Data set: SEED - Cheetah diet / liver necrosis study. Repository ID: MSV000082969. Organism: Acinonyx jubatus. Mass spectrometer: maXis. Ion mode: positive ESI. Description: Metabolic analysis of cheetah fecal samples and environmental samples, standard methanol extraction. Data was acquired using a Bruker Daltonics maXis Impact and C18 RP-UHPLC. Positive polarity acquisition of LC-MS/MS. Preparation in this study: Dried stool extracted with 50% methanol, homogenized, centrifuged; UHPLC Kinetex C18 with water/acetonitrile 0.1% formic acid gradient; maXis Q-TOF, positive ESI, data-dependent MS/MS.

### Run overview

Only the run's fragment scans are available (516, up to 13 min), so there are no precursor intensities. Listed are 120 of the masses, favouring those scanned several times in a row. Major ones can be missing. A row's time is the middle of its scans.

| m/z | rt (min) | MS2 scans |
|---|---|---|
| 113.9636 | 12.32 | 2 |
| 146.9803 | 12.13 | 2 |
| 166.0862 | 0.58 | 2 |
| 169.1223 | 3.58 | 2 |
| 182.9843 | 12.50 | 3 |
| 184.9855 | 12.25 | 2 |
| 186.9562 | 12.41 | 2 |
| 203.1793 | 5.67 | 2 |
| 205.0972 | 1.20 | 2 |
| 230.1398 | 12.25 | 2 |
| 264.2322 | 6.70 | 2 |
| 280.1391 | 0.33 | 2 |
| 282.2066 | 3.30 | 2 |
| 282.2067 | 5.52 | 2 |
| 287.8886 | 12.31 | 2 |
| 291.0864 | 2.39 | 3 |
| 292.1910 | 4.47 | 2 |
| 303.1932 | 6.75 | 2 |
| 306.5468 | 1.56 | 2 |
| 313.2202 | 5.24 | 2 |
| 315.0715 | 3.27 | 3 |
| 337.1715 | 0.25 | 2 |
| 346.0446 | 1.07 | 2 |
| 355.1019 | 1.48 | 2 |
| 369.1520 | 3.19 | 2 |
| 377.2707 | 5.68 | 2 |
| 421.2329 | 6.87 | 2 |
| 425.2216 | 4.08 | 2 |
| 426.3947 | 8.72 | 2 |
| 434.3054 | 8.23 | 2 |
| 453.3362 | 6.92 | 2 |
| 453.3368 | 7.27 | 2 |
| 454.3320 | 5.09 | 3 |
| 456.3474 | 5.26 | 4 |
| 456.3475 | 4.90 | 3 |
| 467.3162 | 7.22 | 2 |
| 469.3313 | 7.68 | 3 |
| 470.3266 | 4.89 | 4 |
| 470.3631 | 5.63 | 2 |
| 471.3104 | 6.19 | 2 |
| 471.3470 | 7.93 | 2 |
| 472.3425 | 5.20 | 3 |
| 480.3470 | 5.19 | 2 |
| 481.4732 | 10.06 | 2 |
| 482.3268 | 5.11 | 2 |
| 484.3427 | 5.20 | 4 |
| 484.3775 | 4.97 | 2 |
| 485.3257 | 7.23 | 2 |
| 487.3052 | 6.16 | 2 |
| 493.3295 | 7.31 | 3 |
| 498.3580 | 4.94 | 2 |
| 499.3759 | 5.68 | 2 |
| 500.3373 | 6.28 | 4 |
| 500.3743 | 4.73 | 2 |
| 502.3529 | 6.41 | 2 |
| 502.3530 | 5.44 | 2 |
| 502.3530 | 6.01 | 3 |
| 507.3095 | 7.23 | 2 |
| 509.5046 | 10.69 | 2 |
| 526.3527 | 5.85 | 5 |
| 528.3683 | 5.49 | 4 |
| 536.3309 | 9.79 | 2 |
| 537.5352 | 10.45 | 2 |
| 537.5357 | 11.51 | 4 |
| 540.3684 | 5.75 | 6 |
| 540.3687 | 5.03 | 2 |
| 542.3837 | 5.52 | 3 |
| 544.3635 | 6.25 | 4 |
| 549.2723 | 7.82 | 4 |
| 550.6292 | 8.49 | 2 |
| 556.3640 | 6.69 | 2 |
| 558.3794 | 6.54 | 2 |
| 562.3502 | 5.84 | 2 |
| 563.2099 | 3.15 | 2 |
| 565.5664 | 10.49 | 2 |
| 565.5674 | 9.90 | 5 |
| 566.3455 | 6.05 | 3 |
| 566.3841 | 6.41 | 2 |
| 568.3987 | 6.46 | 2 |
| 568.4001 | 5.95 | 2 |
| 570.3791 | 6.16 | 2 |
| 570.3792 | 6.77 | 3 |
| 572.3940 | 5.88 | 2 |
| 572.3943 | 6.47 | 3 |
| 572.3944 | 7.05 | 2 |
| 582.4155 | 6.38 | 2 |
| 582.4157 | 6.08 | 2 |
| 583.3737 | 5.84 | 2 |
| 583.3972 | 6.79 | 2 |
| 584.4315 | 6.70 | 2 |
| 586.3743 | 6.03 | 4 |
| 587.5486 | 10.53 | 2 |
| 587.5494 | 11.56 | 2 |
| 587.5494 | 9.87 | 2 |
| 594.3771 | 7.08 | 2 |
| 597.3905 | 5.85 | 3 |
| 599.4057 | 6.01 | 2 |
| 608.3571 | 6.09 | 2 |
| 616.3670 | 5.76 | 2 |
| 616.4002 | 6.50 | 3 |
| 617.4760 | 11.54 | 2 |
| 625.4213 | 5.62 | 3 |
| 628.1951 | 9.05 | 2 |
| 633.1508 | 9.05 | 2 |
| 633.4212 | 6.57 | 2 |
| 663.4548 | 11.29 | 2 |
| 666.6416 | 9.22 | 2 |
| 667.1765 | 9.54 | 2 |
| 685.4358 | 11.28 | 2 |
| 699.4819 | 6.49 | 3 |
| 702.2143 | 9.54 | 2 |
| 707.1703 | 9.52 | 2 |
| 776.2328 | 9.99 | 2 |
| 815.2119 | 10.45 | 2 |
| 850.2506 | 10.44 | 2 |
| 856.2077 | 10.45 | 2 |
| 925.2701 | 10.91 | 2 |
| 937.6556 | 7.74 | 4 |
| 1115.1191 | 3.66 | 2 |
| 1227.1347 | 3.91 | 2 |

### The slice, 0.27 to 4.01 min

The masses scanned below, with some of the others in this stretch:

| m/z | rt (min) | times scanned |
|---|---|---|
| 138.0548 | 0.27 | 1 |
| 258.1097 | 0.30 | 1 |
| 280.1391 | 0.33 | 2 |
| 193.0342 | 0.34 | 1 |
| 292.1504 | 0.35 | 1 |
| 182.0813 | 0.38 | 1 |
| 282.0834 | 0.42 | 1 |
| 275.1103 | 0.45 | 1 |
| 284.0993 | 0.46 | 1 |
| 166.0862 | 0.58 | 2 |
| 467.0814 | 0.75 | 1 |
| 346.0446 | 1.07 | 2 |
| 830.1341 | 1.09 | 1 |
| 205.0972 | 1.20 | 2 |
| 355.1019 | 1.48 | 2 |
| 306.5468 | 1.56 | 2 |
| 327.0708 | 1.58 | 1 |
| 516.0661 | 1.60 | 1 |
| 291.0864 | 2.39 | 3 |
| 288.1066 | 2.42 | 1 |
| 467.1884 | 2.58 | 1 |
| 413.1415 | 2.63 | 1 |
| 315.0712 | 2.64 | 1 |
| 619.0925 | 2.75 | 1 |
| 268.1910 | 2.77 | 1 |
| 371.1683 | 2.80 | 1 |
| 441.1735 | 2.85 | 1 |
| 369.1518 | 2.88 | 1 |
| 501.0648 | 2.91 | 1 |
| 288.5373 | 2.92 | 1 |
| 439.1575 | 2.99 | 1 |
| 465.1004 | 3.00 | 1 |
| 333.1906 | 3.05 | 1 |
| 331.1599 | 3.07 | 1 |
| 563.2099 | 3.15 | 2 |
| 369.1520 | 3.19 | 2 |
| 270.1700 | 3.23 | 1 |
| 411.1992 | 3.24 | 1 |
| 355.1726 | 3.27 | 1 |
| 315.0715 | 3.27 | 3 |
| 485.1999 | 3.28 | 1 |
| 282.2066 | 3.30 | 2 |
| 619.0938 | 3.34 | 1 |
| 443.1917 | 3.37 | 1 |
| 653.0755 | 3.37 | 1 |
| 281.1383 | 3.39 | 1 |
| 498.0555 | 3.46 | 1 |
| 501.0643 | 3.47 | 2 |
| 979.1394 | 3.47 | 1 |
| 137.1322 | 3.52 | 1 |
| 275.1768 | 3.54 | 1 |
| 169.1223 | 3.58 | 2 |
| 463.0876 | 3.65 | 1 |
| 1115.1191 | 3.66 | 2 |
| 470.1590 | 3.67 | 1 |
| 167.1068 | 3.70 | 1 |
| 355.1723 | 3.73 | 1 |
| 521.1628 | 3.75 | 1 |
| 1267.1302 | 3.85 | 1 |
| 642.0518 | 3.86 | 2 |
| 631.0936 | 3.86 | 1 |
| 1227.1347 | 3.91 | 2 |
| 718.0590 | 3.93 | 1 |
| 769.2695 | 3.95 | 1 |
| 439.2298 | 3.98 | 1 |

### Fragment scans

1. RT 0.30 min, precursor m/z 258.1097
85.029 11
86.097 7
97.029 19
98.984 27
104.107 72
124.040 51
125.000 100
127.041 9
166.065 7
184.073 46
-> Ion formula C8H21NO6P+; adduct and structure open.
Peaks: 85.029: C4H5O2+; 86.097: C5H12N+; 97.029: C5H5O2+; 98.984: H4O4P+; 104.107: C5H14NO+; 124.040: C6H6NO2+; 125.000: C2H6O4P+; 184.073: C5H15NO4P+ loss of C3H6O2

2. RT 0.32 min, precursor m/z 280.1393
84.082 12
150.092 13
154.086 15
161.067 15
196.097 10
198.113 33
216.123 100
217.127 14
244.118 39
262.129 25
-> Level 3: related to the [M+H]+ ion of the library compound, CC(C)(C)C(N)C(=O)OCC(=O)C(O)C(O)C(O)CO, with -CH2 (-14.0157 Da). Ion C11H22NO7+, neutral C11H21NO7. The scaffold is a hypothesis.
Peaks: 84.082: C5H10N+; 150.092: C9H12NO+; 154.086: C8H12NO2+; 196.097: C10H14NO3+; 198.113: C10H16NO3+; 216.123: C10H18NO4+ loss of CH2O2 + H2O; 244.118: C11H18NO5+ loss of 2 H2O; 262.129: C11H20NO6+ loss of H2O

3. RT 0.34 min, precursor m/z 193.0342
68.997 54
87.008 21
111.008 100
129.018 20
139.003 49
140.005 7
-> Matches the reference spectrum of Citric acid. Formula C6H8O7, ion [M+H]+, structure O=C(O)CC(O)(CC(=O)O)C(=O)O.
Peaks: 68.997: C3HO2+; 87.008: C3H3O3+; 111.008: C5H3O3+; 129.018: C5H5O4+ loss of CH2O2 + H2O

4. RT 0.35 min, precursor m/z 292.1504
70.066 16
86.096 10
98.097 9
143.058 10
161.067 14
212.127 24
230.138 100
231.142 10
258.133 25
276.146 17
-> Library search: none. Candidate ion formulas, none certain: C11H22N3O6+ 0.15. Fragments with one fitting formula: 98.097 C6H12N+, 86.096 C5H12N+, 70.066 C4H8N+.

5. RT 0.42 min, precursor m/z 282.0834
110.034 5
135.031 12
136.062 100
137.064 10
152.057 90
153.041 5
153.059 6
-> C10H12N5O5+; most likely C10H11N5O5 as [M+H]+. No structure assigned.
Peaks: 110.034: C4H4N3O+; 135.031: C5H3N4O+; 136.062: C5H6N5+; 152.057: C5H6N5O+; 153.041: C5H5N4O2+

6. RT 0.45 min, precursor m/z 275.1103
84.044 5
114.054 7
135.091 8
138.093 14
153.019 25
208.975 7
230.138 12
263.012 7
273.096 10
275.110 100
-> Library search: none. No confident formula. Fragments with one fitting formula: 135.091 C8H11N2+, 114.054 C5H8NO2+, 84.044 C4H6NO+.

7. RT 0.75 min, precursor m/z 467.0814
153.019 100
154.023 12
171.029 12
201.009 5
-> Ion formula probably C20H19O13+.
Possible structures for C20H20O14 [M+H-H2O]+ (probability): 0.21 O=C(OCC1OC(OC(=O)c2cc(O)c(O)c(O)c2)C(O)C(O)C1O)c1cc(O)c(O)c(O)c1; 0.79 something else
Peaks: 153.019: C7H5O4+; 171.029: C7H7O5+

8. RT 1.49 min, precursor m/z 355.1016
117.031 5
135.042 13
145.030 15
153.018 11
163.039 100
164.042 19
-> Putatively Chlorogenic Acid (C16H18O9, [M+H]+): C(=Cc1ccc(O)c(O)c1)C(=O)OC1CC(O)(C(=O)O)CC(O)C1O Alternative with the same formula: Cryptochlorogenic acid (O=C(C=Cc1ccc(O)c(O)c1)OC1C(O)CC(O)(C(=O)O)CC1O).
Peaks: 145.030: C9H5O2+; 163.039: C9H7O3+

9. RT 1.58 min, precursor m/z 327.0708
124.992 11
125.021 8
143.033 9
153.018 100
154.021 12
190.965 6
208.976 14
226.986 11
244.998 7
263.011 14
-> Ion formula probably C14H15O9+.
Peaks: 143.033: C6H7O4+; 153.018: C7H5O4+

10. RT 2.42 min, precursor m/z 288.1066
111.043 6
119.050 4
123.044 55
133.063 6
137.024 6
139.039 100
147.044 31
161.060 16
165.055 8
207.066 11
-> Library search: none. Candidate ion formulas, none certain: C12H18NO7+ 0.36. Fragments with one fitting formula: 123.044 C7H7O2+.

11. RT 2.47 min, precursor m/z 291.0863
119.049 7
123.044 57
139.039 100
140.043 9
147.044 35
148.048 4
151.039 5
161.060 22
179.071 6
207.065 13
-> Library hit: epicatechin; C15H14O6; [M+H]+; Oc1cc(O)c2c(c1)OC(c1ccc(O)c(O)c1)C(O)C2. The spectrum does not separate it from 3`,4,4`,5,7-Pentahydroxyflavan (Oc1cc(O)c2c(c1)OC(c1ccc(O)c(O)c1)CC2O).
Peaks: 119.049: C8H7O+; 123.044: C7H7O2+; 139.039: C7H7O3+; 147.044: C9H7O2+; 151.039: C8H7O3+; 161.060: C10H9O2+; 179.071: C10H11O3+; 207.065: C11H11O4+ loss of C4H4O2

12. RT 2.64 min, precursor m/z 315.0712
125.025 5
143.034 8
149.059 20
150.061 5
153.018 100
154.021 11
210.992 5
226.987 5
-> Ion formula C13H15O9+; adduct and structure open.
Peaks: 143.034: C6H7O4+; 149.059: C9H9O2+; 153.018: C7H5O4+

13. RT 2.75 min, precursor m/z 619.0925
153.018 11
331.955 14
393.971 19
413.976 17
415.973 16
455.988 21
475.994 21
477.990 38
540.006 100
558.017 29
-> Reads as inorganic or metal-containing ion.

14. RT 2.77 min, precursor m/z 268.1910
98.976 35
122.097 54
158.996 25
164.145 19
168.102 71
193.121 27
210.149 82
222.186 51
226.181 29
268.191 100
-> C15H26NO3+; most likely C15H25NO3 as [M+H]+. No structure assigned.
Peaks: 122.097: C8H12N+; 168.102: C9H14NO2+; 210.149: C12H20NO2+ loss of C3H6O; 222.186: C14H24NO+ loss of CH2O2; 226.181: C13H24NO2+ loss of C2H2O; 268.191: C15H26NO3+ precursor

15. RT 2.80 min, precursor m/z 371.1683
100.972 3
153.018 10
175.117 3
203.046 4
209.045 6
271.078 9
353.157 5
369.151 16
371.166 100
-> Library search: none. Candidate ion formulas, none certain: C16H28NaO8+ 0.45. Losses from the precursor: H2O to 353.157.

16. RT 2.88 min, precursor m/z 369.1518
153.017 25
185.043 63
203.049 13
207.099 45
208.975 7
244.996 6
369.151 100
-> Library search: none. No confident formula. Losses from the precursor: C6H10O5 to 207.099.

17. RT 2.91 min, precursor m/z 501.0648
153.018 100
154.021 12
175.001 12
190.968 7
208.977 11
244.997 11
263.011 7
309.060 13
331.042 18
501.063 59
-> C21H18NaO13+; most likely C21H18O13 as [M+Na]+. No structure assigned.
Possible structures for C21H18O13 [M+Na]+ (probability): 0.13 O=C(O)C1=CC(O)C(OC(=O)c2cc(O)c(O)c(O)c2)C(OC(=O)c2cc(O)c(O)c(O)c2)C1; 0.09 3,5-Di-O-galloylshikimic acid, O=C(O)C1=CC(OC(=O)c2cc(O)c(O)c(O)c2)C(O)C(OC(=O)c2cc(O)c(O)c(O)c2)C1; 0.07 3-O-Digalloylshikimic acid, O=C(O)C1=CC(O)C(O)C(OC(=O)c2cc(O)c(O)c(OC(=O)c3cc(O)c(O)c(O)c3)c2)C1; 0.71 something else
Peaks: 153.018: C7H5O4+; 175.001: C7H4NaO4+; 309.060: C14H13O8+; 331.042: C14H12NaO8+; 501.063: C21H18NaO13+ precursor

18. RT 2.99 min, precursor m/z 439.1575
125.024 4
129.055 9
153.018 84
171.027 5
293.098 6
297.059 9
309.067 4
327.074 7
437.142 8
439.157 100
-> Ion formula probably C19H28NaO10+.
Peaks: 125.024: C6H5O3+; 129.055: C6H9O3+; 153.018: C7H5O4+; 171.027: C5H8NaO5+; 297.059: C11H14NaO8+; 439.157: C19H28NaO10+ precursor

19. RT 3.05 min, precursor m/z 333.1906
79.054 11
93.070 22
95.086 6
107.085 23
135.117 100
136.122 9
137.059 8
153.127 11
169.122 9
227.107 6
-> C16H29O7+; most likely C16H28O7 as [M+H]+. No structure assigned.
Possible structures for C16H28O7 [M+H]+ (probability): 0.10 CC(C)C1(OC2OC(CO)C(O)C(O)C2O)CC=C(CO)CC1; 0.06 p-Menth-1-ene-4,6-diol 4-glucoside, CC1=CCC(OC2OC(CO)C(O)C(O)C2O)(C(C)C)CC1O; 0.84 something else
Peaks: 79.054: C6H7+; 93.070: C7H9+; 95.086: C7H11+; 107.085: C8H11+; 135.117: C10H15+; 137.059: C8H9O2+; 153.127: C10H17O+; 169.122: C10H17O2+

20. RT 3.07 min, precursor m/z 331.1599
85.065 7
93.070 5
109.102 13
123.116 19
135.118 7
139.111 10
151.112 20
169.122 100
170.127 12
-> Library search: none. Candidate ion formulas, none certain: C12H27O10+ 0.76. The first would be C12H26O10 as [M+H]+. If C12H27O10+: fragment formulas: 169.122 C10H17O2+, 151.112 C10H15O+, 139.111 C9H15O+, 135.118 C10H15+, 123.116 C9H15+, 109.102 C8H13+, 93.070 C7H9+, 85.065 C5H9O+.

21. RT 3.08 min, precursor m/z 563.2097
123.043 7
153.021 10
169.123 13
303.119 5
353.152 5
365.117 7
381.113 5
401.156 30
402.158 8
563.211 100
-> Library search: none. No confident formula. Losses from the precursor: C6H10O5 to 401.156. Fragments with one fitting formula: 169.123 C10H17O2+.

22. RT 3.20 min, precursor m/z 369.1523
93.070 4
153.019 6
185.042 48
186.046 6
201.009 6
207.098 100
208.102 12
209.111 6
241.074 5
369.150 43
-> C16H26NaO8+; most likely C16H26O8 as [M+Na]+. No structure assigned.
Peaks: 93.070: C7H9+; 153.019: C7H5O4+; 185.042: C6H10NaO5+; 207.098: C10H16NaO3+; 369.150: C16H26NaO8+ precursor

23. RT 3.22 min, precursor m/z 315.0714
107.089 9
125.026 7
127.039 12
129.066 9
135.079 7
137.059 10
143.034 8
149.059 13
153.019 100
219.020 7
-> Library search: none. No confident formula. Losses from the precursor: C6H10O5 to 153.019. Fragments with one fitting formula: 143.034 C6H7O4+, 129.066 C5H9N2O2+, 127.039 C6H7O3+.

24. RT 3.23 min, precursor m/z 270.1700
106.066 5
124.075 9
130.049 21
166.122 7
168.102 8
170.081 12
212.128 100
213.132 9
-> C14H24NO4+; most likely C14H23NO4 as [M+H]+. No structure assigned.
Peaks: 106.066: C7H8N+; 124.075: C7H10NO+; 130.049: C5H8NO3+; 166.122: C10H16NO+; 168.102: C9H14NO2+; 170.081: C8H12NO3+; 212.128: C11H18NO3+ loss of C3H6O

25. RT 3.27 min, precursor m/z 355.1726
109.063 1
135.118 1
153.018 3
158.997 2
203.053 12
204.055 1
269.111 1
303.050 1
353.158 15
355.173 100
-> Ion formula C16H28NaO7+; adduct and structure open. A better scan would help confirm this.

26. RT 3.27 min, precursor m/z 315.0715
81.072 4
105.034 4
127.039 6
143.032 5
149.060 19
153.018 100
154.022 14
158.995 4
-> Ion formula C13H15O9+; adduct and structure open.
Peaks: 105.034: C7H5O+; 127.039: C6H7O3+; 149.060: C9H9O2+; 153.018: C7H5O4+

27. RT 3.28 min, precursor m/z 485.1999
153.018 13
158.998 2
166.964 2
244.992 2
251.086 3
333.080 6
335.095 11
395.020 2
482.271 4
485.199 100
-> Ion formula probably C21H34NaO11+.
Peaks: 153.018: C7H5O4+; 244.992: C8H5O9+; 251.086: C20H11+; 333.080: C11H18NaO10+; 335.095: C11H20NaO10+; 485.199: C21H34NaO11+ precursor

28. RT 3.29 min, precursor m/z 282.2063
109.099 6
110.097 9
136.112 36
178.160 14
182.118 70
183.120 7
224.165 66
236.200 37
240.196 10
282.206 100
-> C16H28NO3+; most likely C16H27NO3 as [M+H]+. No structure assigned.
Peaks: 110.097: C7H12N+; 136.112: C9H14N+; 178.160: C12H20N+; 182.118: C10H16NO2+; 224.165: C13H22NO2+ loss of C3H6O; 236.200: C15H26NO+ loss of CH2O2; 240.196: C14H26NO2+ loss of C2H2O; 282.206: C16H28NO3+ precursor

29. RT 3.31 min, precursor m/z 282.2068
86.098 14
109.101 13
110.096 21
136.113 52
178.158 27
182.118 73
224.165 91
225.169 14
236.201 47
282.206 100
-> C16H28NO3+; most likely C16H27NO3 as [M+H]+. No structure assigned.
Peaks: 109.101: C8H13+; 110.096: C7H12N+; 182.118: C10H16NO2+; 224.165: C13H22NO2+ loss of C3H6O; 236.201: C15H26NO+ loss of CH2O2; 282.206: C16H28NO3+ precursor

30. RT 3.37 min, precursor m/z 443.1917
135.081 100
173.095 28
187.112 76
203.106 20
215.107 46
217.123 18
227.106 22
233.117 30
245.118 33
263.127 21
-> C21H31O10+; most likely C21H30O10 as [M+H]+. No structure assigned.
Possible structures for C21H30O10 [M+H]+ (probability): 0.08 CC(C=CC1(O)C(C)=CC(=O)CC1(C)COC1OC(CO)C(O)C(O)C1O)=CC(=O)O; 0.05 CC(C=CC1(O)C(COC2OC(CO)C(O)C(O)C2O)=CC(=O)CC1(C)C)=CC(=O)O; 0.87 something else
Peaks: 135.081: C9H11O+; 187.112: C13H15O+; 203.106: C13H15O2+; 215.107: C14H15O2+; 217.123: C14H17O2+; 227.106: C15H15O2+; 233.117: C14H17O3+; 245.118: C15H17O3+

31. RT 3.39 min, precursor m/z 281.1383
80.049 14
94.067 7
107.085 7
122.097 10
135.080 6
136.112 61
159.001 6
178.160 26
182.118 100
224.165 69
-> Ion formula probably C15H21O5+. The call may need more than this one scan. Some main peaks are unassigned, so the spectrum may be mixed.

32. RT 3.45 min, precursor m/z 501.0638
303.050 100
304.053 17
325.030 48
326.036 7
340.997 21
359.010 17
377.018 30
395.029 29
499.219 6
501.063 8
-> Tentatively Quercetin-3-O-glucuronide, O=C(O)C1OC(Oc2c(-c3ccc(O)c(O)c3)oc3cc(O)cc(O)c3c2=O)C(O)C(O)C1O or a related isomer (C21H18O13, [M+Na]+).

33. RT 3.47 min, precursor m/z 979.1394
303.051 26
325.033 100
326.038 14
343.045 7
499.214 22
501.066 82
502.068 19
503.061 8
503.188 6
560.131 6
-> Appears at about the same time as scan 32, and together they fit one molecule, C21H18O13, as [M+Na]+ there and [2M+Na]+ here. So this ion is probably C42H36NaO26+.
Peaks: 303.051: C15H11O7+; 325.033: C15H10NaO7+; 343.045: C17H11O8+

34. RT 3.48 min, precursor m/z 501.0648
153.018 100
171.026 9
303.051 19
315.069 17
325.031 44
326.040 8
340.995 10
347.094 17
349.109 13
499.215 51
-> Tentatively Quercetin-3-O-glucuronide, O=C(O)C1OC(Oc2c(-c3ccc(O)c(O)c3)oc3cc(O)cc(O)c3c2=O)C(O)C(O)C1O or a related isomer (C21H18O13, [M+Na]+). A better scan would help confirm this.
Possible structures for C21H18O13 [M+Na]+ (probability): 0.27 Quercetin-3-O-glucuronide, O=C(O)C1OC(Oc2c(-c3ccc(O)c(O)c3)oc3cc(O)cc(O)c3c2=O)C(O)C(O)C1O; 0.06 Hypolaetin 8-glucuronide, O=C(O)C1OC(Oc2c(O)cc(O)c3c(=O)cc(-c4ccc(O)c(O)c4)oc23)C(O)C(O)C1O; 0.05 O=C(O)C1OC(Oc2cc3oc(-c4ccc(O)c(O)c4)cc(=O)c3c(O)c2O)C(O)C(O)C1O; 0.62 something else
Peaks: 153.018: C7H5O4+; 171.026: C5H8NaO5+; 303.051: C15H11O7+; 325.031: C15H10NaO7+

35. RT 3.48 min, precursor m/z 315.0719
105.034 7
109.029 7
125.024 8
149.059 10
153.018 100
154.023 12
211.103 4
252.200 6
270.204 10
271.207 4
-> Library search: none. No confident formula. Losses from the precursor: C6H10O5 to 153.018. Fragments with one fitting formula: 125.024 C6H5O3+.

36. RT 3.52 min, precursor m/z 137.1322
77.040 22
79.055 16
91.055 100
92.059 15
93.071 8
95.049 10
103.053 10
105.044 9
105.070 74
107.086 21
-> Ion formula C10H17+; adduct and structure open. Some main peaks are unassigned, so the spectrum may be mixed.

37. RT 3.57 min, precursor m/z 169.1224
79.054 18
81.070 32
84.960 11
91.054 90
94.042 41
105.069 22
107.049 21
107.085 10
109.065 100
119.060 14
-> C10H17O2+; most likely C10H16O2 as [M+H]+. No structure assigned.
Peaks: 79.054: C6H7+ loss of C4H10O2; 81.070: C6H9+ loss of C4H8O2; 91.054: C7H7+; 94.042: C6H6O+•; 105.069: C8H9+; 107.049: C7H7O+; 109.065: C7H9O+ loss of C3H8O

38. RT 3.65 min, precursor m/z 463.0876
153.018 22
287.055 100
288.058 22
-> [M+H]+ of C21H18O12: Luteolin 7-glucuronide, O=C(O)C1OC(Oc2cc(O)c3c(=O)cc(-c4ccc(O)c(O)c4)oc3c2)C(O)C(O)C1O, or an isomer much like it.
Possible structures for C21H18O12 [M+H]+ (probability): 0.31 Luteolin 7-glucuronide, O=C(O)C1OC(Oc2cc(O)c3c(=O)cc(-c4ccc(O)c(O)c4)oc3c2)C(O)C(O)C1O; 0.05 Luteolin 3'-o-glucuronide, O=C(O)C1OC(Oc2cc(-c3cc(=O)c4c(O)cc(O)cc4o3)ccc2O)C(O)C(O)C1O; 0.64 something else
Peaks: 153.018: C7H5O4+; 287.055: C15H11O6+

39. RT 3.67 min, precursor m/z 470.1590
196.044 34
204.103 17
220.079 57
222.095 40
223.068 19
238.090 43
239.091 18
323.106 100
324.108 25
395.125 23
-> C20H28N3O8S+; most likely C20H27N3O8S as [M+H]+. No structure assigned.
Peaks: 204.103: C12H14NO2+; 220.079: C12H14NOS+; 222.095: C12H16NOS+; 238.090: C12H16NO2S+; 323.106: C15H19N2O4S+

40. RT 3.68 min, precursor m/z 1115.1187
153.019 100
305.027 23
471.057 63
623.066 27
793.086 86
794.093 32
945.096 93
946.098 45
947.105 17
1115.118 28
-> Tentatively O=C(OCC1OC(OC(=O)c2cc(O)c(O)c(OC(=O)c3cc(O)c(O)c(O)c3)c2)C(OC(=O)c2cc(O)c(O)c(O)c2)C(OC(=O)c2cc(O)c(O)c(O)c2)C1OC(=O)c1cc(O)c(O)c(O)c1)c1cc(O)c(O)c(O)c1 or a related isomer (C48H36O30, [M+Na]+).
Peaks: 153.019: C7H5O4+; 305.027: C12H10NaO8+; 471.057: C22H15O12+; 794.093: C34H27NaO21+•; 1115.118: C48H36NaO30+ precursor

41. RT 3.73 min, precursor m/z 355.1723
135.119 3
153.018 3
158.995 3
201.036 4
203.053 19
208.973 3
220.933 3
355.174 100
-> C16H28NaO7+; most likely C16H28O7 as [M+Na]+. No structure assigned.
Possible structures for C16H28O7 [M+Na]+ (probability): 0.17 CC(C)C1(OC2OC(CO)C(O)C(O)C2O)CC=C(CO)CC1; 0.05 C=CC(C)(CCC=C(C)CO)OC1OC(CO)C(O)C(O)C1O; 0.03 p-Menth-1-ene-4,6-diol 4-glucoside, CC1=CCC(OC2OC(CO)C(O)C(O)C2O)(C(C)C)CC1O; 0.75 something else
Peaks: 153.018: C7H5O4+; 201.036: C6H10NaO6+; 203.053: C6H12NaO6+; 355.174: C16H28NaO7+ precursor

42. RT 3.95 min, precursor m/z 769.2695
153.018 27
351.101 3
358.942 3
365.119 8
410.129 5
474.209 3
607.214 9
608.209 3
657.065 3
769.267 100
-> Ion formula probably C37H46NaO16+. The call may need more than this one scan.
Peaks: 153.018: C7H5O4+; 351.101: C24H15O3+; 365.119: C25H17O3+; 607.214: C31H36NaO11+; 769.267: C37H46NaO16+ precursor

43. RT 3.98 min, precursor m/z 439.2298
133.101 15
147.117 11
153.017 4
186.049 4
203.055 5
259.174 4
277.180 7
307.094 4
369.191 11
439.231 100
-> Ion formula probably C21H36NaO8+.
Possible structures for C21H36O8 [M+Na]+ (probability): 0.13 Dendroside a, CC1CCC2C1C1C(CCC2(O)COC2OC(CO)C(O)C(O)C2O)C1(C)CO; 0.87 something else
Peaks: 133.101: C10H13+; 147.117: C11H15+; 203.055: C8H11O6+; 277.180: C17H25O3+; 369.191: C19H29O7+; 439.231: C21H36NaO8+ precursor

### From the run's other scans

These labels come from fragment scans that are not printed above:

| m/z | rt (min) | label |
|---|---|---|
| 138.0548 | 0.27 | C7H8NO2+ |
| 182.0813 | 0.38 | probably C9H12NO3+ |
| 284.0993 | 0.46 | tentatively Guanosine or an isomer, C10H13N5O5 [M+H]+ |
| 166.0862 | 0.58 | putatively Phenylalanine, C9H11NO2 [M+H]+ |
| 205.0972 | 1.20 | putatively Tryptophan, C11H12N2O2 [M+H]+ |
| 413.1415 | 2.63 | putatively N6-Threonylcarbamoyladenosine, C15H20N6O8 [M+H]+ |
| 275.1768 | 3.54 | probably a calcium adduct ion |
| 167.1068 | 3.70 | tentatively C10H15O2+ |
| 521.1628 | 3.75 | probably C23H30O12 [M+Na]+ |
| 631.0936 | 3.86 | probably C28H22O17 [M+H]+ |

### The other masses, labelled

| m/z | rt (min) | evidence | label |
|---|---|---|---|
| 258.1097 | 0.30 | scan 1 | C8H21NO6P+ |
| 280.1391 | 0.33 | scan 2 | probably C11H21NO7 [M+H]+ |
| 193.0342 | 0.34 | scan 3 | putatively Citric acid, C6H8O7 [M+H]+ |
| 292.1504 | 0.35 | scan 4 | unknown |
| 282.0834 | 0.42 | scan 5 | probably C10H11N5O5 [M+H]+ |
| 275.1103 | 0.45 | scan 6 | unknown |
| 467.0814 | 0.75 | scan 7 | tentatively C20H19O13+ |
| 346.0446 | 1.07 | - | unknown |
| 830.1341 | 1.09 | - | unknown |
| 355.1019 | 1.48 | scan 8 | putatively Chlorogenic Acid or an isomer, C16H18O9 [M+H]+ |
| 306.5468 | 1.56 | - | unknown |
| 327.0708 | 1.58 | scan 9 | tentatively C14H15O9+ |
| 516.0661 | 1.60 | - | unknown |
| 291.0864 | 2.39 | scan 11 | putatively epicatechin or an isomer, C15H14O6 [M+H]+ |
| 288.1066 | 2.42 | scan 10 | unknown |
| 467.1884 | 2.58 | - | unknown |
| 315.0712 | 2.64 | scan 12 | C13H15O9+ |
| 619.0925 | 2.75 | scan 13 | probably an inorganic or metal-containing ion |
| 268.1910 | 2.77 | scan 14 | probably C15H25NO3 [M+H]+ |
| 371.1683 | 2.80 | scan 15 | unknown |
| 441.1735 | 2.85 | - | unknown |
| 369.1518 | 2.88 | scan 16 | unknown |
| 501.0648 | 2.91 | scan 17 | probably C21H18O13 [M+Na]+ |
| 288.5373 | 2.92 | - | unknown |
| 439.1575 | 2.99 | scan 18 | tentatively C19H28NaO10+ |
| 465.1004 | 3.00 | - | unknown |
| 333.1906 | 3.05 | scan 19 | probably C16H28O7 [M+H]+ |
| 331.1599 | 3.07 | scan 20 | unknown |
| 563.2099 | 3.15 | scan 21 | unknown |
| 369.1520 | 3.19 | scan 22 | probably C16H26O8 [M+Na]+ |
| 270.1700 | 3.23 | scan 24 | probably C14H23NO4 [M+H]+ |
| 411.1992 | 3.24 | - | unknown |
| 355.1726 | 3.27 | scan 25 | probably C16H28NaO7+ |
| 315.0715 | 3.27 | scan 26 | C13H15O9+ |
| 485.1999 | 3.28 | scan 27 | tentatively C21H34NaO11+ |
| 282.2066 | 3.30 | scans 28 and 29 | probably C16H27NO3 [M+H]+ |
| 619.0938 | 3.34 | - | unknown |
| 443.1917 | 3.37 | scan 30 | probably C21H30O10 [M+H]+ |
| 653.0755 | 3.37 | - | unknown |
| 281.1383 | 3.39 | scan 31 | tentatively C15H21O5+ (the spectrum may be mixed) |
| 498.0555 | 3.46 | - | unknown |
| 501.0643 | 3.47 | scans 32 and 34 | tentatively Quercetin-3-O-glucuronide or an isomer, C21H18O13 [M+Na]+ |
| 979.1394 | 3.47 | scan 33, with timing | probably [2M+Na]+ of the molecule that gives 501.0643 (tentatively Quercetin-3-O-glucuronide or an isomer) |
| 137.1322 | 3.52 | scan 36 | probably C10H17+ (the spectrum may be mixed) |
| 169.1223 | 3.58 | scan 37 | probably C10H16O2 [M+H]+ |
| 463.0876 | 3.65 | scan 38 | Luteolin 7-glucuronide or an isomer, C21H18O12 [M+H]+ |
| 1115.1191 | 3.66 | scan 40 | tentatively O=C(OCC1OC(OC(=O)c2cc(O)c(O)c(OC(=O)c3cc(O)c(O)c(O)c3)c2)C(OC(=O)c2cc(O)c(O)c(O)c2)C(OC(=O)c2cc(O)c(O)c(O)c2)C1OC(=O)c1cc(O)c(O)c(O)c1)c1cc(O)c(O)c(O)c1 or an isomer, C48H36O30 [M+Na]+ |
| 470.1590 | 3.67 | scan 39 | probably C20H27N3O8S [M+H]+ |
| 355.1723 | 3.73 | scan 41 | probably C16H28O7 [M+Na]+ |
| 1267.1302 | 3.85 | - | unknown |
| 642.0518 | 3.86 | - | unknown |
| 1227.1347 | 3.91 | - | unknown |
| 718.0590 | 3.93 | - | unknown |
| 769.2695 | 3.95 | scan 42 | tentatively C37H46NaO16+ |
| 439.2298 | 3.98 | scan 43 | tentatively C21H36NaO8+ |

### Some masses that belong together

- At 3.47 min, 2 masses probably come from one molecule, tentatively Quercetin-3-O-glucuronide or an isomer (C21H18O13): 501.0643 [M+Na]+ and 979.1394 [2M+Na]+.